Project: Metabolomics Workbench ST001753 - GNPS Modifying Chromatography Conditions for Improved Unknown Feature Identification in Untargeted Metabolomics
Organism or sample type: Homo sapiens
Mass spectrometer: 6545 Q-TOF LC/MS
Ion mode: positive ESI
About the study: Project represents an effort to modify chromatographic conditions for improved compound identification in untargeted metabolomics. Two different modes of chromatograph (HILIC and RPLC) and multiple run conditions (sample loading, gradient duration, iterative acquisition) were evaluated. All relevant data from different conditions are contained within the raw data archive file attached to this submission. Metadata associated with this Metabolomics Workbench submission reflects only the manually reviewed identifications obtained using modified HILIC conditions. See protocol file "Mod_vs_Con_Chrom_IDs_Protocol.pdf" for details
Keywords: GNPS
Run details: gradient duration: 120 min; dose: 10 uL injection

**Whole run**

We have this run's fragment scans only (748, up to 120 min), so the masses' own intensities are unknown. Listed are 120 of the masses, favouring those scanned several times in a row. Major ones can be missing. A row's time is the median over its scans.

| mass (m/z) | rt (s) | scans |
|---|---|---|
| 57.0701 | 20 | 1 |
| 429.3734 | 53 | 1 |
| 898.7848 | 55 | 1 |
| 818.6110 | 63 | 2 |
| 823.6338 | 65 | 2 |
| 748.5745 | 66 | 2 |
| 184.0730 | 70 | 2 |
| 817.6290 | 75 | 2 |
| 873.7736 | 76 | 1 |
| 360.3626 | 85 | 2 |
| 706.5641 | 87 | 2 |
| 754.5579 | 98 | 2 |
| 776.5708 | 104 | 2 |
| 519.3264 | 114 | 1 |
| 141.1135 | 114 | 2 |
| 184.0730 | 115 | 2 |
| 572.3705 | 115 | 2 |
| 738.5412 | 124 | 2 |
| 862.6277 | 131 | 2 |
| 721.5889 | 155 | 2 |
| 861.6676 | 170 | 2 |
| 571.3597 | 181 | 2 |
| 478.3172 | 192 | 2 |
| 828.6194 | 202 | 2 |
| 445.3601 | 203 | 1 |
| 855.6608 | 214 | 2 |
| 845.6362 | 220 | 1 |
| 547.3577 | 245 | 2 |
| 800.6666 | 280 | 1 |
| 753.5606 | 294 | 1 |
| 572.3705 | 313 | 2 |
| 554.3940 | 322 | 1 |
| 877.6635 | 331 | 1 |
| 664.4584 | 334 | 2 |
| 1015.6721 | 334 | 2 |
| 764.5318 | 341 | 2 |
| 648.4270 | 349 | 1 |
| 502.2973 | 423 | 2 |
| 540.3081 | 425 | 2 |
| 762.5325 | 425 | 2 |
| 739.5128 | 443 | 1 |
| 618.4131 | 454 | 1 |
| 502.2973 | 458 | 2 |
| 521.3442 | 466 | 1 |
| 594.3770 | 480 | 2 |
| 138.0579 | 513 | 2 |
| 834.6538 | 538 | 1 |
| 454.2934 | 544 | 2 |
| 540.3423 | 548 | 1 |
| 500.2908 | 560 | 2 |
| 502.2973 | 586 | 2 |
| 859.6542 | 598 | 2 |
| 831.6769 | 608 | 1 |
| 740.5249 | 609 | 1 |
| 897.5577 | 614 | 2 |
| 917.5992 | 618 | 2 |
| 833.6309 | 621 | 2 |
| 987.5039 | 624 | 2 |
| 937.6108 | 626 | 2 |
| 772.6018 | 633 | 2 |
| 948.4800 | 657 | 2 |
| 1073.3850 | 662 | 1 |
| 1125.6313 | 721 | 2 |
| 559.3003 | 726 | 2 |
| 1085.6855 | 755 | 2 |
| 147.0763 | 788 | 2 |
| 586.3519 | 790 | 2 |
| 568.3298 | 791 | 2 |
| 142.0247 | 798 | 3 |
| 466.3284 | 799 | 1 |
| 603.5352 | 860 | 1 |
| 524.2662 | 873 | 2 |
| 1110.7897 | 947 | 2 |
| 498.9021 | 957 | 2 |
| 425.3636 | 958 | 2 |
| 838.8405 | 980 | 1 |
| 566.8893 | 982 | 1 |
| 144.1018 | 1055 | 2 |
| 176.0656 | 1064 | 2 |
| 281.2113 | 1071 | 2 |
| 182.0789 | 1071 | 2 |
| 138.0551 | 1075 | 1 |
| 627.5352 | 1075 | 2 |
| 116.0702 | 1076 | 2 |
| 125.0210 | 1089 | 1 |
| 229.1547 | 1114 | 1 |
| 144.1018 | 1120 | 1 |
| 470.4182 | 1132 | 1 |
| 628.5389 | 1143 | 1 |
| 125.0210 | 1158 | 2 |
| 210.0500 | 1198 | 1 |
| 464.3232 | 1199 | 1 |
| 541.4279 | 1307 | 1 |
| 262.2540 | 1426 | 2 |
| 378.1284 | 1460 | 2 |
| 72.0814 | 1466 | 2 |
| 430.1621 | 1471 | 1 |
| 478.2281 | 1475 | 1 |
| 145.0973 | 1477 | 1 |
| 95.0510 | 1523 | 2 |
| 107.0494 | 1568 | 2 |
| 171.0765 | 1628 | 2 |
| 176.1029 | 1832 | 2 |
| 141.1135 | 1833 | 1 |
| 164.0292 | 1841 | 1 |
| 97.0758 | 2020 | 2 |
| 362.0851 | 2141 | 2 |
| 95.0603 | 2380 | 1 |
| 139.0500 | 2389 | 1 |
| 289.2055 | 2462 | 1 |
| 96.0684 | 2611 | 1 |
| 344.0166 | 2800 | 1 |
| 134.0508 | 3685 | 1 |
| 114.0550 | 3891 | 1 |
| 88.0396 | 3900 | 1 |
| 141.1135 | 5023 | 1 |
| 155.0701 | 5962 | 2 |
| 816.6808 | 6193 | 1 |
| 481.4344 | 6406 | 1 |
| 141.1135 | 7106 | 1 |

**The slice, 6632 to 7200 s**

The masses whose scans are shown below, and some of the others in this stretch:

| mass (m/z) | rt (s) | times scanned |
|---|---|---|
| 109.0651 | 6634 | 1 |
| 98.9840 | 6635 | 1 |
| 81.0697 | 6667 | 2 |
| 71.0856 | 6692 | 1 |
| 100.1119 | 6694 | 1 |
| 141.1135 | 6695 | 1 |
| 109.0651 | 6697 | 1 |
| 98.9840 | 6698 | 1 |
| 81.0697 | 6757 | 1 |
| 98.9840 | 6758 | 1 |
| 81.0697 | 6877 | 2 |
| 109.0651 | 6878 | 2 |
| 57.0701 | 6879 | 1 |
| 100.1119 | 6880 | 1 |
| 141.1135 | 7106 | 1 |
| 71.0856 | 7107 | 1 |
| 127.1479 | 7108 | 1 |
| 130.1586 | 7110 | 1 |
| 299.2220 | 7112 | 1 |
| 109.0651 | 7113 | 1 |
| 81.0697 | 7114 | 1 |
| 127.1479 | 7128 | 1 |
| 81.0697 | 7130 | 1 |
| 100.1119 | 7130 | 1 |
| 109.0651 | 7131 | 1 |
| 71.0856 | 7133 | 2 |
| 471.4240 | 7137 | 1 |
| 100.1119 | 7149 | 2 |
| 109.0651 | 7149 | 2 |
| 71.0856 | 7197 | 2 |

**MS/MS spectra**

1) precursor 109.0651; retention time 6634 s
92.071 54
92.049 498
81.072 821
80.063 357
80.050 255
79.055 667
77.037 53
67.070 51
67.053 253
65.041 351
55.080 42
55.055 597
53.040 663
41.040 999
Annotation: Ion C7H9O+, likely [M+H]+ of C7H8O; structure open. Estimated probability 0.79.
Assigned peaks: 81.072 C6H9+ (CO lost) | 79.055 C6H7+ (CH2O lost) | 67.053 C5H7+ (C2H2O lost) | 55.055 C4H7+ (C3H2O lost) | 53.040 C4H5+ (C3H4O lost) | 41.040 C3H5+ (C4H4O lost)

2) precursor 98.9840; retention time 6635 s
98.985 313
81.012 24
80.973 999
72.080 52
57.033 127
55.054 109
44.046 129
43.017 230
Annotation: Mass differences fit H2O to 80.973.

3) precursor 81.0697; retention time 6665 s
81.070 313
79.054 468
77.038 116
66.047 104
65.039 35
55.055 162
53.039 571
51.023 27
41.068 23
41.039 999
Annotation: Tentative composition C6H9+. Estimated probability 0.73.
Assigned peaks: 81.070 precursor | 55.055 C4H7+ (C2H2 lost) | 53.039 C4H5+ (C2H4 lost) | 41.039 C3H5+ (C3H4 lost)

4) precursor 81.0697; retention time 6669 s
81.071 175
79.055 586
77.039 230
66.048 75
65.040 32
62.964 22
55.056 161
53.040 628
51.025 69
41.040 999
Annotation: Tentative composition C6H9+. Estimated probability 0.73.
Assigned peaks: 81.071 precursor | 55.056 C4H7+ (C2H2 lost) | 53.040 C4H5+ (C2H4 lost) | 51.025 C4H3+ (C2H6 lost) | 41.040 C3H5+ (C3H4 lost)

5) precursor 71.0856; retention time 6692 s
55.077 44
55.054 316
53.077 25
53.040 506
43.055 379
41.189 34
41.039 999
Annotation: Composition C5H11+; not identified further. Estimated probability 1.00.
Assigned peaks: 55.054 C4H7+ (CH4 lost) | 43.055 C3H7+ (C2H4 lost) | 41.039 C3H5+ (C2H6 lost)

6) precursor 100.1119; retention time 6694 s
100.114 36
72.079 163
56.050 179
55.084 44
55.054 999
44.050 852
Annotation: Ion C6H14N+, likely [M+H]+ of C6H13N; structure open. Estimated probability 0.97.
Structure candidates for C6H13N [M+H]+, most likely first: 6% CC1CCCCN1 | 4% Hexamethyleneimine, C1CCCNCC1 | 3% 4-Methylpiperidine, CC1CCNCC1 | 87% none of these
Assigned peaks: 100.114 precursor | 56.050 C3H6N+ (C3H8 lost) | 55.054 C4H7+ (C2H7N lost) | 44.050 C2H6N+ (C4H8 lost)

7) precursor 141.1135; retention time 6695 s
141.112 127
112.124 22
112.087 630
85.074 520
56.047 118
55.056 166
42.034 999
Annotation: [M+H]+ of C6H12N4, probably Methenamine, C1N2CN3CN1CN(C2)C3. Estimated probability 0.89.
Structure candidates for C6H12N4 [M+H]+, most likely first: 89% Methenamine, C1N2CN3CN1CN(C2)C3 | 11% none of these
Assigned peaks: 112.087 C5H10N3+ (CH3N lost) | 55.056 C4H7+ (C2H6N4 lost) | 42.034 C2H4N+ (C4H9N3 lost)

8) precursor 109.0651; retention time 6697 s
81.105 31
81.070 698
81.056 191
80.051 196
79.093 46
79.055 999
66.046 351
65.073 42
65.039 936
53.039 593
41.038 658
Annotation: Ion C7H9O+, likely [M+H]+ of C7H8O; structure open. Estimated probability 0.79.
Assigned peaks: 81.070 C6H9+ (CO lost) | 79.055 C6H7+ (CH2O lost) | 65.039 C5H5+ (C2H4O lost) | 53.039 C4H5+ (C3H4O lost) | 41.038 C3H5+ (C4H4O lost)

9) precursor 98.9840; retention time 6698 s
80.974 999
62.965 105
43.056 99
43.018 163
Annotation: Tentative composition C2H4KO2+. Estimated probability 0.65.
Structure candidates for C2H4O2 [M+K]+, most likely first: 27% acetate, CC(=O)O | 73% none of these
Assigned peaks: 80.974 C2H2KO+ (H2O lost) | 43.018 C2H3O+ (HKO lost)

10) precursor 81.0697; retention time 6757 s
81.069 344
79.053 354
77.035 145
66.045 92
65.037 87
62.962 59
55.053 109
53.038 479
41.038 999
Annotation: Tentative composition C6H9+. Estimated probability 0.73.
Assigned peaks: 81.069 precursor | 65.037 C5H5+ (CH4 lost) | 55.053 C4H7+ (C2H2 lost) | 53.038 C4H5+ (C2H4 lost) | 41.038 C3H5+ (C3H4 lost)

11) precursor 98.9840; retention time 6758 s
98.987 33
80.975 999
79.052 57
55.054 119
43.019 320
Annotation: Tentative composition C2H4KO2+. Estimated probability 0.65.
Structure candidates for C2H4O2 [M+K]+, most likely first: 27% acetate, CC(=O)O | 73% none of these
Assigned peaks: 80.975 C2H2KO+ (H2O lost) | 43.019 C2H3O+ (HKO lost)

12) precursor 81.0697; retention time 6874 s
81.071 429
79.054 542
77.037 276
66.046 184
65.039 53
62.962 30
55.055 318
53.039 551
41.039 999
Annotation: Tentative composition C6H9+. Estimated probability 0.73.
Assigned peaks: 81.071 precursor | 65.039 C5H5+ (CH4 lost) | 55.055 C4H7+ (C2H2 lost) | 53.039 C4H5+ (C2H4 lost) | 41.039 C3H5+ (C3H4 lost)

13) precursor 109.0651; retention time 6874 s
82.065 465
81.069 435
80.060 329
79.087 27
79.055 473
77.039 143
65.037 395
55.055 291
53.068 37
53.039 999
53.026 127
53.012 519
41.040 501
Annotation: Ion C7H9O+, likely [M+H]+ of C7H8O; structure open. Estimated probability 0.77.
Assigned peaks: 81.069 C6H9+ (CO lost) | 79.055 C6H7+ (CH2O lost) | 77.039 C6H5+ (CH4O lost) | 55.055 C4H7+ (C3H2O lost) | 53.039 C4H5+ (C3H4O lost) | 41.040 C3H5+ (C4H4O lost)

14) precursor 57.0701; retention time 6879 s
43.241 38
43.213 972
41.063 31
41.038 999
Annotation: Composition C4H9+; not identified further. Possibly formed in the source. Estimated probability 0.93.
Assigned peaks: 41.038 C3H5+ (CH4 lost)

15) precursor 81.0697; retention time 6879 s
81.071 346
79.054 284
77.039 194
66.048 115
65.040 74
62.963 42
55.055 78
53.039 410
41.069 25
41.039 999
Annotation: Tentative composition C6H9+. Estimated probability 0.73.
Assigned peaks: 81.071 precursor | 65.040 C5H5+ (CH4 lost) | 55.055 C4H7+ (C2H2 lost) | 53.039 C4H5+ (C2H4 lost) | 41.039 C3H5+ (C3H4 lost)

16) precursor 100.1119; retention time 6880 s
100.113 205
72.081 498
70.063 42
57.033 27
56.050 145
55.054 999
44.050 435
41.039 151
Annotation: Ion C6H14N+, likely [M+H]+ of C6H13N; structure open. Estimated probability 0.88.
Assigned peaks: 100.113 precursor | 72.081 C4H10N+ (C2H4 lost) | 56.050 C3H6N+ (C3H8 lost) | 55.054 C4H7+ (C2H7N lost) | 44.050 C2H6N+ (C4H8 lost) | 41.039 C3H5+ (C3H9N lost)

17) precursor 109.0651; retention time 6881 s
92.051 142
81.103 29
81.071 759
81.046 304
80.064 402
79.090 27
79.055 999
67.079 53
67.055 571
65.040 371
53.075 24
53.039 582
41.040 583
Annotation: Ion C7H9O+, likely [M+H]+ of C7H8O; structure open. Estimated probability 0.79.
Assigned peaks: 81.071 C6H9+ (CO lost) | 79.055 C6H7+ (CH2O lost) | 67.055 C5H7+ (C2H2O lost) | 65.040 C5H5+ (C2H4O lost) | 53.039 C4H5+ (C3H4O lost) | 41.040 C3H5+ (C4H4O lost)

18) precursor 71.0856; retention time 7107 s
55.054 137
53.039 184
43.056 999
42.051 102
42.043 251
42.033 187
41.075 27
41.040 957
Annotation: Composition C5H11+; not identified further. A better scan would help confirm this. Estimated probability 0.97.
Assigned peaks: 55.054 C4H7+ (CH4 lost) | 43.056 C3H7+ (C2H4 lost) | 41.040 C3H5+ (C2H6 lost)

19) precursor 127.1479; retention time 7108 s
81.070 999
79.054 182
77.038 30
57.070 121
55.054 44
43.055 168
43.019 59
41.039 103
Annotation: Composition C9H19+; not identified further. Much of the strong signal is not assigned to this ion.

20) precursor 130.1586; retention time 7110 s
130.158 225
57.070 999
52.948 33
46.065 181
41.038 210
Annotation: Composition C8H20N+; not identified further. Estimated probability 0.98. Class: Organonitrogen compounds.
Assigned peaks: 130.158 precursor | 57.070 C4H9+ (C4H11N lost) | 46.065 C2H8N+ (C6H12 lost) | 41.038 C3H5+

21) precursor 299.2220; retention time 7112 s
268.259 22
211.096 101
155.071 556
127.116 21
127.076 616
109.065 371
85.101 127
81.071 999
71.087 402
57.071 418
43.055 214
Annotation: Ion C17H31O4+, likely [M+H]+ of C17H30O4; structure open. Estimated probability 0.99.
Structure candidates for C17H30O4 [M+H]+, most likely first: 7% 2-(7-methyloctoxycarbonyl)cyclohexane-1-carboxylic acid, CC(C)CCCCCCOC(=O)C1CCCCC1C(=O)O (in silico) | 5% Mono-isononyl-cyclohexane-1,2-dicarboxylate, CCCCC(C)CCCOC(=O)C1CCCCC1C(=O)O | 88% none of these
Assigned peaks: 155.071 C8H11O3+ | 127.076 C7H11O2+ | 109.065 C7H9O+ | 85.101 C6H13+ | 81.071 C6H9+ | 71.087 C5H11+ | 57.071 C4H9+ | 43.055 C3H7+

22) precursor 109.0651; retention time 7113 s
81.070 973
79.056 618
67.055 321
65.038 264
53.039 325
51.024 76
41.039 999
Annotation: Ion C7H9O+, likely [M+H]+ of C7H8O; structure open. Estimated probability 0.80.
Assigned peaks: 81.070 C6H9+ (CO lost) | 67.055 C5H7+ (C2H2O lost) | 65.038 C5H5+ (C2H4O lost) | 53.039 C4H5+ (C3H4O lost) | 51.024 C4H3+ (C3H6O lost) | 41.039 C3H5+ (C4H4O lost)

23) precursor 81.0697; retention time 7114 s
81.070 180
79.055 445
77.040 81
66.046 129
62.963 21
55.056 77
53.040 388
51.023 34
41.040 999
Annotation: Tentative composition C6H9+. Estimated probability 0.73.
Assigned peaks: 81.070 precursor | 55.056 C4H7+ (C2H2 lost) | 53.040 C4H5+ (C2H4 lost) | 41.040 C3H5+ (C3H4 lost)

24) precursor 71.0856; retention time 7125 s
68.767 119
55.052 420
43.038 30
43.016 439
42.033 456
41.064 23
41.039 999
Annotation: Composition C5H11+; not identified further. A better scan would help confirm this. Much of the strong signal is not assigned to this ion.

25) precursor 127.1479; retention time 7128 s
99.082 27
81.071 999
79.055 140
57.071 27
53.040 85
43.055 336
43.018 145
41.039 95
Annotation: Composition C9H19+; not identified further. Much of the strong signal is not assigned to this ion.

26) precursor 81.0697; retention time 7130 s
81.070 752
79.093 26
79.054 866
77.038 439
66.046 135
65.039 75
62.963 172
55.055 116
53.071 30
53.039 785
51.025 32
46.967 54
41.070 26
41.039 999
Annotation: Tentative composition C6H9+. Estimated probability 0.73.
Assigned peaks: 81.070 precursor | 65.039 C5H5+ (CH4 lost) | 55.055 C4H7+ (C2H2 lost) | 53.039 C4H5+ (C2H4 lost) | 41.039 C3H5+ (C3H4 lost)

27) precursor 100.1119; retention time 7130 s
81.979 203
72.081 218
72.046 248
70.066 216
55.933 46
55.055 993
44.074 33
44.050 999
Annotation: Ion C6H14N+, likely [M+H]+ of C6H13N; structure open. Estimated probability 0.87.
Assigned peaks: 72.081 C4H10N+ (C2H4 lost) | 70.066 C4H8N+ (C2H6 lost) | 55.055 C4H7+ (C2H7N lost) | 44.050 C2H6N+ (C4H8 lost)

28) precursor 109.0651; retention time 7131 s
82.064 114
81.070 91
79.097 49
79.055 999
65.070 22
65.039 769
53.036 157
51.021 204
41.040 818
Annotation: Ion C7H9O+, likely [M+H]+ of C7H8O; structure open. Estimated probability 0.77.
Assigned peaks: 81.070 C6H9+ (CO lost) | 79.055 C6H7+ (CH2O lost) | 65.039 C5H5+ (C2H4O lost) | 41.040 C3H5+ (C4H4O lost)

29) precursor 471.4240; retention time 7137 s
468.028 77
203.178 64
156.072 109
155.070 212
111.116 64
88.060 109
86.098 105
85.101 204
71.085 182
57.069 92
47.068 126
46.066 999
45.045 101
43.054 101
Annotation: Small ions: 111.116 C8H15+, 86.098 C5H12N+, 85.101 C6H13+, 71.085 C5H11+, 57.069 C4H9+, 46.066 C2H8N+, 43.054 C3H7+.

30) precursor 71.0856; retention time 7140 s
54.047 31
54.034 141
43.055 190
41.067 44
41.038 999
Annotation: Composition C5H11+; not identified further. Estimated probability 1.00.
Assigned peaks: 43.055 C3H7+ (C2H4 lost) | 41.038 C3H5+ (C2H6 lost)

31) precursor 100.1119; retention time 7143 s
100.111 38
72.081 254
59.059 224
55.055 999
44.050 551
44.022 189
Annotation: [M+H]+ of C6H13N; best candidate, uncertain: Hexamethyleneimine, C1CCCNCC1. Estimated probability 0.56.
Structure candidates for C6H13N [M+H]+, most likely first: 56% Hexamethyleneimine, C1CCCNCC1 | 4% 2,3-dimethylcyclobutan-1-amine, CC1CC(N)C1C | 4% 4-Methylpiperidine, CC1CCNCC1 | 36% none of these
Assigned peaks: 100.111 precursor | 72.081 C4H10N+ (C2H4 lost) | 55.055 C4H7+ (C2H7N lost) | 44.050 C2H6N+ (C4H8 lost)

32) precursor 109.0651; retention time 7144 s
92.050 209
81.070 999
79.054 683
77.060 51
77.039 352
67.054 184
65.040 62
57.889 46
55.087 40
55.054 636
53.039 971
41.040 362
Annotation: Ion C7H9O+, likely [M+H]+ of C7H8O; structure open. Estimated probability 0.80.
Assigned peaks: 81.070 C6H9+ (CO lost) | 79.054 C6H7+ (CH2O lost) | 77.039 C6H5+ (CH4O lost) | 67.054 C5H7+ (C2H2O lost) | 65.040 C5H5+ (C2H4O lost) | 55.054 C4H7+ (C3H2O lost) | 53.039 C4H5+ (C3H4O lost) | 41.040 C3H5+ (C4H4O lost)

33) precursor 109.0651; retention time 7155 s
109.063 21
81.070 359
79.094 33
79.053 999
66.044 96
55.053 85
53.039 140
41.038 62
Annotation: Ion C7H9O+, likely [M+H]+ of C7H8O; structure open. Estimated probability 0.78.
Assigned peaks: 81.070 C6H9+ (CO lost) | 79.053 C6H7+ (CH2O lost) | 55.053 C4H7+ (C3H2O lost) | 53.039 C4H5+ (C3H4O lost) | 41.038 C3H5+ (C4H4O lost)

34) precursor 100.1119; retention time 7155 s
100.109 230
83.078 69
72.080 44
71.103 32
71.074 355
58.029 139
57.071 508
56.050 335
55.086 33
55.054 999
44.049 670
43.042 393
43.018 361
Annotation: Ion C6H14N+, likely [M+H]+ of C6H13N; structure open. Estimated probability 0.78.
Structure candidates for C6H13N [M+H]+, most likely first: 19% 3-methylpentan-2-imine, CCC(C)C(C)=N | 9% 3-methylpentan-1-imine, CCC(C)CC=N | 72% none of these
Assigned peaks: 57.071 C4H9+ (C2H5N lost) | 56.050 C3H6N+ (C3H8 lost) | 55.054 C4H7+ (C2H7N lost) | 44.049 C2H6N+ (C4H8 lost)

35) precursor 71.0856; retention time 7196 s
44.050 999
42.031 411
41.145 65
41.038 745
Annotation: Composition C5H11+; not identified further. Much of the strong signal is not assigned to this ion.

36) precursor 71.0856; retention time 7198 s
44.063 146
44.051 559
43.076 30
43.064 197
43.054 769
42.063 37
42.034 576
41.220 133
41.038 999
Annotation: Composition C5H11+; not identified further. Estimated probability 0.99.
Assigned peaks: 43.054 C3H7+ (C2H4 lost) | 41.038 C3H5+ (C2H6 lost)

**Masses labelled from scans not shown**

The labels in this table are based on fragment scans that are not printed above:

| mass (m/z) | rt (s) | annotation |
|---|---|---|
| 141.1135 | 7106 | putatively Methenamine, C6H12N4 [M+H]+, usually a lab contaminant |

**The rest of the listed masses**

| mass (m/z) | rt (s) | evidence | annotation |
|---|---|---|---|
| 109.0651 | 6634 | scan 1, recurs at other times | probably C7H8O [M+H]+ (perhaps background, or a peak's tail) |
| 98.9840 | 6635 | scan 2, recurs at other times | not assigned (perhaps background, or a peak's tail) |
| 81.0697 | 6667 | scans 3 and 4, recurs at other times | tentatively C6H9+ (perhaps background, or a peak's tail) |
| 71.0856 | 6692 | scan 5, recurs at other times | C5H11+ (perhaps background, or a peak's tail) |
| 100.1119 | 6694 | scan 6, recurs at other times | probably C6H13N [M+H]+ (perhaps background, or a peak's tail) |
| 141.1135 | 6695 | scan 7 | likely Methenamine, C6H12N4 [M+H]+, usually a lab contaminant |
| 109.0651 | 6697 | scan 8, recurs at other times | probably C7H8O [M+H]+ (perhaps background, or a peak's tail) |
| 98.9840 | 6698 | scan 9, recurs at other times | tentatively C2H4KO2+ (perhaps background, or a peak's tail) |
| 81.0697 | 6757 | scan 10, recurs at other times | tentatively C6H9+ (perhaps background, or a peak's tail) |
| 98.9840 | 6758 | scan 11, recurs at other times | tentatively C2H4KO2+ (perhaps background, or a peak's tail) |
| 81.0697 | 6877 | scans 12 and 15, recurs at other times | tentatively C6H9+ (perhaps background, or a peak's tail) |
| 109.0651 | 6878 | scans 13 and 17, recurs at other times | probably C7H8O [M+H]+ (perhaps background, or a peak's tail) |
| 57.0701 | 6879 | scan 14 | probably C4H9+ |
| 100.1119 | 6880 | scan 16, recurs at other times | probably C6H13N [M+H]+ (perhaps background, or a peak's tail) |
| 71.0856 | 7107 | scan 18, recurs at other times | probably C5H11+ (perhaps background, or a peak's tail) |
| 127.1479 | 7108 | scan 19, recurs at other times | probably C9H19+ (the spectrum may be mixed) (perhaps background, or a peak's tail) |
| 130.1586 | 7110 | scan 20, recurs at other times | C8H20N+ (perhaps background, or a peak's tail) |
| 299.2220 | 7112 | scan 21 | probably C17H30O4 [M+H]+ |
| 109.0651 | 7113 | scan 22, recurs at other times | probably C7H8O [M+H]+ (perhaps background, or a peak's tail) |
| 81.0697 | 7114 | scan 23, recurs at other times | tentatively C6H9+ (perhaps background, or a peak's tail) |
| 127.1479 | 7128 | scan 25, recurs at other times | probably C9H19+ (the spectrum may be mixed) (perhaps background, or a peak's tail) |
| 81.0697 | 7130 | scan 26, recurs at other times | tentatively C6H9+ (perhaps background, or a peak's tail) |
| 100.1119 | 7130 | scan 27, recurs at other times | probably C6H13N [M+H]+ (perhaps background, or a peak's tail) |
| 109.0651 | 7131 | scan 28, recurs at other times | probably C7H8O [M+H]+ (perhaps background, or a peak's tail) |
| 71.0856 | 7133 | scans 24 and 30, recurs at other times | probably C5H11+ (the spectrum may be mixed) (perhaps background, or a peak's tail) |
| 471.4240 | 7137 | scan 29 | not assigned |
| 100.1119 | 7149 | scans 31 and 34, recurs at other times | tentatively Hexamethyleneimine, C6H13N [M+H]+ (perhaps background, or a peak's tail) |
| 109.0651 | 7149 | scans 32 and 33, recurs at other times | probably C7H8O [M+H]+ (perhaps background, or a peak's tail) |
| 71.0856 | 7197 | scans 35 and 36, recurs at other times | probably C5H11+ (the spectrum may be mixed) (perhaps background, or a peak's tail) |